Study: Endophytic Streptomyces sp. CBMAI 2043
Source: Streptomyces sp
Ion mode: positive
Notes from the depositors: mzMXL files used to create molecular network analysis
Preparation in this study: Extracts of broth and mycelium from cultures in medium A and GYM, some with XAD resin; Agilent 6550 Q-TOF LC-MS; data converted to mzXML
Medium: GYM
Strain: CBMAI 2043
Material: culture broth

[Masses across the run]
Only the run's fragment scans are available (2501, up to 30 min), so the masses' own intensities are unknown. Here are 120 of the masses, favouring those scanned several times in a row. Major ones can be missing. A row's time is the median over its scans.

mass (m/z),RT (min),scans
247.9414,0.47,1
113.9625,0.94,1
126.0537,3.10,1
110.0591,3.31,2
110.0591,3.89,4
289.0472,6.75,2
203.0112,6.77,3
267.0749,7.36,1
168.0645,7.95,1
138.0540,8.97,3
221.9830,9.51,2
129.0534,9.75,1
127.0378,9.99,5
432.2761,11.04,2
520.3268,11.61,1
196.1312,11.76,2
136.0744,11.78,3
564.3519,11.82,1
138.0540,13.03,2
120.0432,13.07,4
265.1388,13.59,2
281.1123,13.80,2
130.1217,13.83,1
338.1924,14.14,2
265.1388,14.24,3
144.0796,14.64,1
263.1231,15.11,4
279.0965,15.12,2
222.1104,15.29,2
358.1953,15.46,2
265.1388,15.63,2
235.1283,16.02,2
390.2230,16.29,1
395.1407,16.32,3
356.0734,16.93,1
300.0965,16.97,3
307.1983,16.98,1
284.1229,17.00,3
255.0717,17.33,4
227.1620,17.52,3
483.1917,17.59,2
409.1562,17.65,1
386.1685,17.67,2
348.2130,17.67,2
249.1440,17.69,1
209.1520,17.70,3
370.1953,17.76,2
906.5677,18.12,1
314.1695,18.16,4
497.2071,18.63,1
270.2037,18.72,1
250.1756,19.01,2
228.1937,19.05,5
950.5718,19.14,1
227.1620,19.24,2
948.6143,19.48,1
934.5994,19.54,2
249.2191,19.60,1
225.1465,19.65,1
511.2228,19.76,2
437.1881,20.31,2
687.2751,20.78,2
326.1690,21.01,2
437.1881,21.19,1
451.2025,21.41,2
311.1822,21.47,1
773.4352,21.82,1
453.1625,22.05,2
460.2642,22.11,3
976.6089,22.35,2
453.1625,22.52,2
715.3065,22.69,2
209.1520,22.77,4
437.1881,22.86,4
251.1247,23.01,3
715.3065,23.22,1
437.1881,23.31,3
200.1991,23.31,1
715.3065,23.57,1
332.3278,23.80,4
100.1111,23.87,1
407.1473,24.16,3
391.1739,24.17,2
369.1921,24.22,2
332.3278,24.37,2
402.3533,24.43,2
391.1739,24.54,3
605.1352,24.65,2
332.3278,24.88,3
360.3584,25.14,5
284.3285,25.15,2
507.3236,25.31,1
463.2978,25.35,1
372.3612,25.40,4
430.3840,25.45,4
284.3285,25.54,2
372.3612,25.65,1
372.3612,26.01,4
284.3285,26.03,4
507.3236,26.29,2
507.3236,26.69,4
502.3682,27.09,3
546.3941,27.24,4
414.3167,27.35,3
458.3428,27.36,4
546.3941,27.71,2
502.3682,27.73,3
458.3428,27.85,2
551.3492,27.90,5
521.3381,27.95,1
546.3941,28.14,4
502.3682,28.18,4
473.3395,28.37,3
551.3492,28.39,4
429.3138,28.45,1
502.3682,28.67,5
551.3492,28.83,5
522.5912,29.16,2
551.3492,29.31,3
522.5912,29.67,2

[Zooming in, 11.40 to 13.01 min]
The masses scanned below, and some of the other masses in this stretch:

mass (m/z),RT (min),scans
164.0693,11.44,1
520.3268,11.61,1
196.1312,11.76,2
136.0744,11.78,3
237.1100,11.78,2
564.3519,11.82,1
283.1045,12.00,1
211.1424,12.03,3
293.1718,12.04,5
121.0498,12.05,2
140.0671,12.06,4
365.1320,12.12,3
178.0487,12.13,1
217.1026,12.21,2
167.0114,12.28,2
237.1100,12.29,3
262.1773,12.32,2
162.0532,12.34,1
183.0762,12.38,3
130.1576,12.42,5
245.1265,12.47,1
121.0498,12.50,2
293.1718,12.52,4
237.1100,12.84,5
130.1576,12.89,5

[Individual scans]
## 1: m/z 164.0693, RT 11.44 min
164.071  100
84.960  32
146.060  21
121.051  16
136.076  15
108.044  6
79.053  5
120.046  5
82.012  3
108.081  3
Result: The ion is C9H10NO2+.

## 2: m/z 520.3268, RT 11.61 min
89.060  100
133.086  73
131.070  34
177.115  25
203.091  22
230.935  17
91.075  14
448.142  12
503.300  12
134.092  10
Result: The ion is C22H50NO12+.

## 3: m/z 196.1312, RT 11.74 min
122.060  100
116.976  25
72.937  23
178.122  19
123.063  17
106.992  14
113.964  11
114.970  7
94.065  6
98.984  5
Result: The ion is C11H18NO2+.

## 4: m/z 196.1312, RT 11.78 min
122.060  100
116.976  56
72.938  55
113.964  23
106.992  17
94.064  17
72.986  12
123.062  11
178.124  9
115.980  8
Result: The ion is C11H18NO2+. Much of the strong signal is not assigned to this ion.

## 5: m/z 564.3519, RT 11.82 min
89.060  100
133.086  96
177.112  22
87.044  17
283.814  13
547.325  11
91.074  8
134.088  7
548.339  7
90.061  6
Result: dodecaethylene glycol, OCCOCCOCCOCCOCCOCCOCCOCCOCCOCCOCCOCCO; C24H50O13, [M+NH4]+. No standard was run.
Candidates for C24H50O13 [M+NH4]+, with the chance of each: 94% dodecaethylene glycol, OCCOCCOCCOCCOCCOCCOCCOCCOCCOCCOCCOCCO; 6% none of these

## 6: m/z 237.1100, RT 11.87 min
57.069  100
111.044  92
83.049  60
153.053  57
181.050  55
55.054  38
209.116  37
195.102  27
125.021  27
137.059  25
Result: The ion is C13H17O4+.
Candidates for C13H16O4 [M+H]+, with the chance of each: 38% COc1cc2c(cc1OC)C(=O)CC(C)(C)O2; 5% 2-ethyl-5,7-dimethoxy-2,3-dihydrochromen-4-one, CCC1CC(=O)c2c(OC)cc(OC)cc2O1; 57% none of these

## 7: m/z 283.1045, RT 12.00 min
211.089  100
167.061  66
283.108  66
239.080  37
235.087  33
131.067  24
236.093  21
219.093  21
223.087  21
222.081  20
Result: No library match. Formula: undetermined.

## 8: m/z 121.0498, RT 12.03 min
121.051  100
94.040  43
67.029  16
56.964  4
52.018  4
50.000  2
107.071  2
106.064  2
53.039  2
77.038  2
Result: Tentatively Purine, c1ncc2nc[nH]c2n1 (C5H4N4, [M+H]+).
Candidates for C5H4N4 [M+H]+, with the chance of each: 69% Purine, c1ncc2nc[nH]c2n1; 3% 2,4,7,8-tetrazabicyclo[4.2.1]nona-1(8),2,4,6(9)-tetraene, C1=NC=Nc2cc1[nH]n2; 28% none of these

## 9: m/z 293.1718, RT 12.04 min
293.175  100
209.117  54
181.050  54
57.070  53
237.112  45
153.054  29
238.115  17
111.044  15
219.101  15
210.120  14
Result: Best ion formula, uncertain: C17H25O4+. This scan alone may not settle the call.

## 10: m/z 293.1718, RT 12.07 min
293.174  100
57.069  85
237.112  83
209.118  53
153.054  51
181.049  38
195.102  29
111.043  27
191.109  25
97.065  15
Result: Best ion formula, uncertain: C17H25O4+. This scan alone may not settle the call.

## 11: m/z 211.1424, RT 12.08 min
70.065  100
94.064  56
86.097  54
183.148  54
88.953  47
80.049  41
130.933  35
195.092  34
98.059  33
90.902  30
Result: The ion is C11H19N2O2+.

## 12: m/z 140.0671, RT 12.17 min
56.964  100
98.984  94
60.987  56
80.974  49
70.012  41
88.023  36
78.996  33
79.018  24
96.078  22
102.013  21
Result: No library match. Formula: undetermined. Precursor loses CO2 to 96.078.

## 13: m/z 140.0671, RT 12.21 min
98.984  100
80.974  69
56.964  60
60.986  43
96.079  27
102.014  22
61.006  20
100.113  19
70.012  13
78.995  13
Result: Best ion formula, uncertain: C5H11NNaO2+. This spectrum alone may not be enough to confirm it. Much of the strong signal is not assigned to this ion.

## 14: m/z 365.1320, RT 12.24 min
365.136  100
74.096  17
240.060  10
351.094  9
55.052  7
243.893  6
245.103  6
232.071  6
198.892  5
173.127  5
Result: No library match. Formula: undetermined. Small ions: 74.096 C4H12N+.

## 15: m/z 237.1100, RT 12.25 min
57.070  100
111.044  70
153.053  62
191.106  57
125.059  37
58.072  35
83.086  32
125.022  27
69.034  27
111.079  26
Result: The ion is C13H17O4+.

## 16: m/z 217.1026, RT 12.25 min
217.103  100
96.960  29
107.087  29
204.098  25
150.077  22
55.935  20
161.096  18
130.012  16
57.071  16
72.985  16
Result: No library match. Formula: undetermined. Small ions: 57.071 C4H9+.

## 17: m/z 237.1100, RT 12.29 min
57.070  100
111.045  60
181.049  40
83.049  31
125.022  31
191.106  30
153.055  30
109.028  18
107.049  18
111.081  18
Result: The ion is C13H17O4+.
Candidates for C13H16O4 [M+H]+, with the chance of each: 11% COc1cc2c(cc1OC)C(=O)CC(C)(C)O2; 3% CC(=O)c1cc(O)c(O)c(C(=O)CC(C)C)c1 (in silico); 3% 6-tert-butyl-2,3-dihydro-1,4-benzodioxine-2-carboxylic acid, CC(C)(C)c1ccc2c(c1)OCC(C(=O)O)O2; 83% none of these

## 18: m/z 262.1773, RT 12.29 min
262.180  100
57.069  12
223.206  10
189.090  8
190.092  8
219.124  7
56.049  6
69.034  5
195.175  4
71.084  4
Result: Best ion formula, uncertain: C16H24NO2+.

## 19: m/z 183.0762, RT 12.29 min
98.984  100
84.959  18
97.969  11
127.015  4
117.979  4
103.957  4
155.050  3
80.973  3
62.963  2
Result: [M+H]+ of C6H15O4P; a weak lead is Triethyl phosphate, CCOP(=O)(OCC)OCC or something close to it.
Candidates for C6H15O4P [M+H]+, with the chance of each: 40% Triethyl phosphate, CCOP(=O)(OCC)OCC; 60% none of these

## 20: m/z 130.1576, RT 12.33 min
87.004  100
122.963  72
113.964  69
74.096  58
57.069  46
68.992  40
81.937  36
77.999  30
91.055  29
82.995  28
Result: Best ion formula, uncertain: C8H20N+. Much of the strong signal is not assigned to this ion.

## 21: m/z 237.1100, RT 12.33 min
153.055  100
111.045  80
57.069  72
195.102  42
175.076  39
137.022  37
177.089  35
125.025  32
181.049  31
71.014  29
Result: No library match. Formula: undetermined. Precursor loses C2H2O to 195.102, C4H8 to 181.049. Small ions: 111.045 C6H7O2+, 71.014 C3H3O2+, 57.069 C4H9+.

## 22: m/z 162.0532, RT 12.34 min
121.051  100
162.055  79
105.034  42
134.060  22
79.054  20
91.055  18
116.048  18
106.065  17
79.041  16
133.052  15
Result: Ion C9H8NO2+, likely [M+H]+ of C9H7NO2; structure open.

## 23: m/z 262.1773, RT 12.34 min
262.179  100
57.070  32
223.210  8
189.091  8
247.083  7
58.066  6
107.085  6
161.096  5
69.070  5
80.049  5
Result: The ion is C16H24NO2+.

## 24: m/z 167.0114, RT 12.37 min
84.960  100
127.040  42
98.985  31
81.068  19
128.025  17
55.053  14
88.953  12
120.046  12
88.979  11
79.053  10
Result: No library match. Formula: undetermined.

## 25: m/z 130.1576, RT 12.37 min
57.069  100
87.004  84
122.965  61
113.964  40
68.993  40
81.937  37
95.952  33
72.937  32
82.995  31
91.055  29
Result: Best ion formula, uncertain: C8H20N+. Much of the strong signal is not assigned to this ion.

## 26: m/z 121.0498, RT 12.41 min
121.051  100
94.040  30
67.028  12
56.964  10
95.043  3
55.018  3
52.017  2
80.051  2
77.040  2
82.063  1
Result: Likely Purine, c1ncc2nc[nH]c2n1 (C5H4N4, [M+H]+).
Candidates for C5H4N4 [M+H]+, with the chance of each: 70% Purine, c1ncc2nc[nH]c2n1; 3% 2,4,7,8-tetrazabicyclo[4.2.1]nona-1(8),2,4,6(9)-tetraene, C1=NC=Nc2cc1[nH]n2; 27% none of these

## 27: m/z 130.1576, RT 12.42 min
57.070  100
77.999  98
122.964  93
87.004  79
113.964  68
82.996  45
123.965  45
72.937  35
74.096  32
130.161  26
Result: Best ion formula, uncertain: C8H20N+. Much of the strong signal is not assigned to this ion.

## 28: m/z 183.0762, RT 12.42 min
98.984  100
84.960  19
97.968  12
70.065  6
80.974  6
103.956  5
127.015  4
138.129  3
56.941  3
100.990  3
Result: Best ion formula, uncertain: C6H16O4P+. This spectrum alone may not be enough to confirm it.
Candidates for C6H15O4P [M+H]+, with the chance of each: 50% Triethyl phosphate, CCOP(=O)(OCC)OCC; 50% none of these

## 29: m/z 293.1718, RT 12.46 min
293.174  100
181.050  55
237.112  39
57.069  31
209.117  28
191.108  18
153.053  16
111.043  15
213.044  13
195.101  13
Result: Best ion formula, uncertain: C17H25O4+. This scan alone may not settle the call.

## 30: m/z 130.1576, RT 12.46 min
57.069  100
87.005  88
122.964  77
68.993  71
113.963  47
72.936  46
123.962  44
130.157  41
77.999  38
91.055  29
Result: Best ion formula, uncertain: C8H20N+. Much of the strong signal is not assigned to this ion.

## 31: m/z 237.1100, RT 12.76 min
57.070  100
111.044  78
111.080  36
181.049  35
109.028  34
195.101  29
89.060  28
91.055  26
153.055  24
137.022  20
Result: Ion C13H17O4+, likely [M+H]+ of C13H16O4; structure open.

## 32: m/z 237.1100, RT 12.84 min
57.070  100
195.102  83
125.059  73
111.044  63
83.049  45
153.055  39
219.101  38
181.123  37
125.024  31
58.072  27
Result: The ion is C13H17O4+.
Candidates for C13H16O4 [M+H]+, with the chance of each: 26% COc1cc2c(cc1OC)C(=O)CC(C)(C)O2; 3% CC(=O)c1cc(O)c(O)c(C(=O)CC(C)C)c1 (in silico); 71% none of these

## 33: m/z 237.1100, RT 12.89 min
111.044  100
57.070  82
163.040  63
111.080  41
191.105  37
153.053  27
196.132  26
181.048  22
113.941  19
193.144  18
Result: The ion is C13H17O4+.

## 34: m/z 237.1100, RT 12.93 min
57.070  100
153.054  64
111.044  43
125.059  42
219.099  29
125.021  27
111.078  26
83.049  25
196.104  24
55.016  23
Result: The ion is C13H17O4+.
Candidates for C13H16O4 [M+H]+, with the chance of each: 10% COc1cc2c(cc1OC)C(=O)CC(C)(C)O2; 5% (4-formyl-2-methoxyphenyl) pentanoate, CCCCC(=O)Oc1ccc(C=O)cc1OC; 85% none of these

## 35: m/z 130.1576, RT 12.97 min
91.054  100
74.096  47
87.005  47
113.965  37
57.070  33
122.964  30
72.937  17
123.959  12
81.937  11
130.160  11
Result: Best ion formula, uncertain: C8H20N+. Much of the strong signal is not assigned to this ion.

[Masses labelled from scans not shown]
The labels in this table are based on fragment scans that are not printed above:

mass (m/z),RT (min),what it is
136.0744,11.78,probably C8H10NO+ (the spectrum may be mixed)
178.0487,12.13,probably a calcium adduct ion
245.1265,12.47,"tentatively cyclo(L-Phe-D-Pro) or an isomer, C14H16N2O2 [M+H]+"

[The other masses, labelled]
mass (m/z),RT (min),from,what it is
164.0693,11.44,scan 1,C9H10NO2+
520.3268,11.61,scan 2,C22H50NO12+
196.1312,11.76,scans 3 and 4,C11H18NO2+
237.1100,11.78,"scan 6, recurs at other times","C13H17O4+ (perhaps background, or a peak's tail)"
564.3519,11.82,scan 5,"dodecaethylene glycol, C24H50O13 [M+NH4]+, usually a lab contaminant"
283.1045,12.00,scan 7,unassigned
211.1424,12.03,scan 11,probably C11H19N2O2+
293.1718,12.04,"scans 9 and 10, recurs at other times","tentatively C17H25O4+ (perhaps background, or a peak's tail)"
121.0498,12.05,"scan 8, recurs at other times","tentatively Purine, C5H4N4 [M+H]+ (perhaps background, or a peak's tail)"
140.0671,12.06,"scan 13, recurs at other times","tentatively C5H11NNaO2+ (the spectrum may be mixed) (perhaps background, or a peak's tail)"
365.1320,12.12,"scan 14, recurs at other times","unassigned (perhaps background, or a peak's tail)"
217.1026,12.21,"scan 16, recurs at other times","unassigned (perhaps background, or a peak's tail)"
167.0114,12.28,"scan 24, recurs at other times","unassigned (perhaps background, or a peak's tail)"
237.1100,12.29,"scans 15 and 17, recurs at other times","C13H17O4+ (perhaps background, or a peak's tail)"
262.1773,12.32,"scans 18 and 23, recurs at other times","tentatively C16H24NO2+ (perhaps background, or a peak's tail)"
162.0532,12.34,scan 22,probably C9H7NO2 [M+H]+
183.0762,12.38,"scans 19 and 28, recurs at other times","tentatively Triethyl phosphate or an isomer, C6H15O4P [M+H]+, usually a lab contaminant (perhaps background, or a peak's tail)"
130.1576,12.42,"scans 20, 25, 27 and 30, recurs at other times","tentatively C8H20N+ (the spectrum may be mixed) (perhaps background, or a peak's tail)"
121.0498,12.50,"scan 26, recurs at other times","likely Purine, C5H4N4 [M+H]+ (perhaps background, or a peak's tail)"
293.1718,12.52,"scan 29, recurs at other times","tentatively C17H25O4+ (perhaps background, or a peak's tail)"
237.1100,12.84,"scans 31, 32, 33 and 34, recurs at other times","probably C13H16O4 [M+H]+ (perhaps background, or a peak's tail)"
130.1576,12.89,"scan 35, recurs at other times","tentatively C8H20N+ (the spectrum may be mixed) (perhaps background, or a peak's tail)"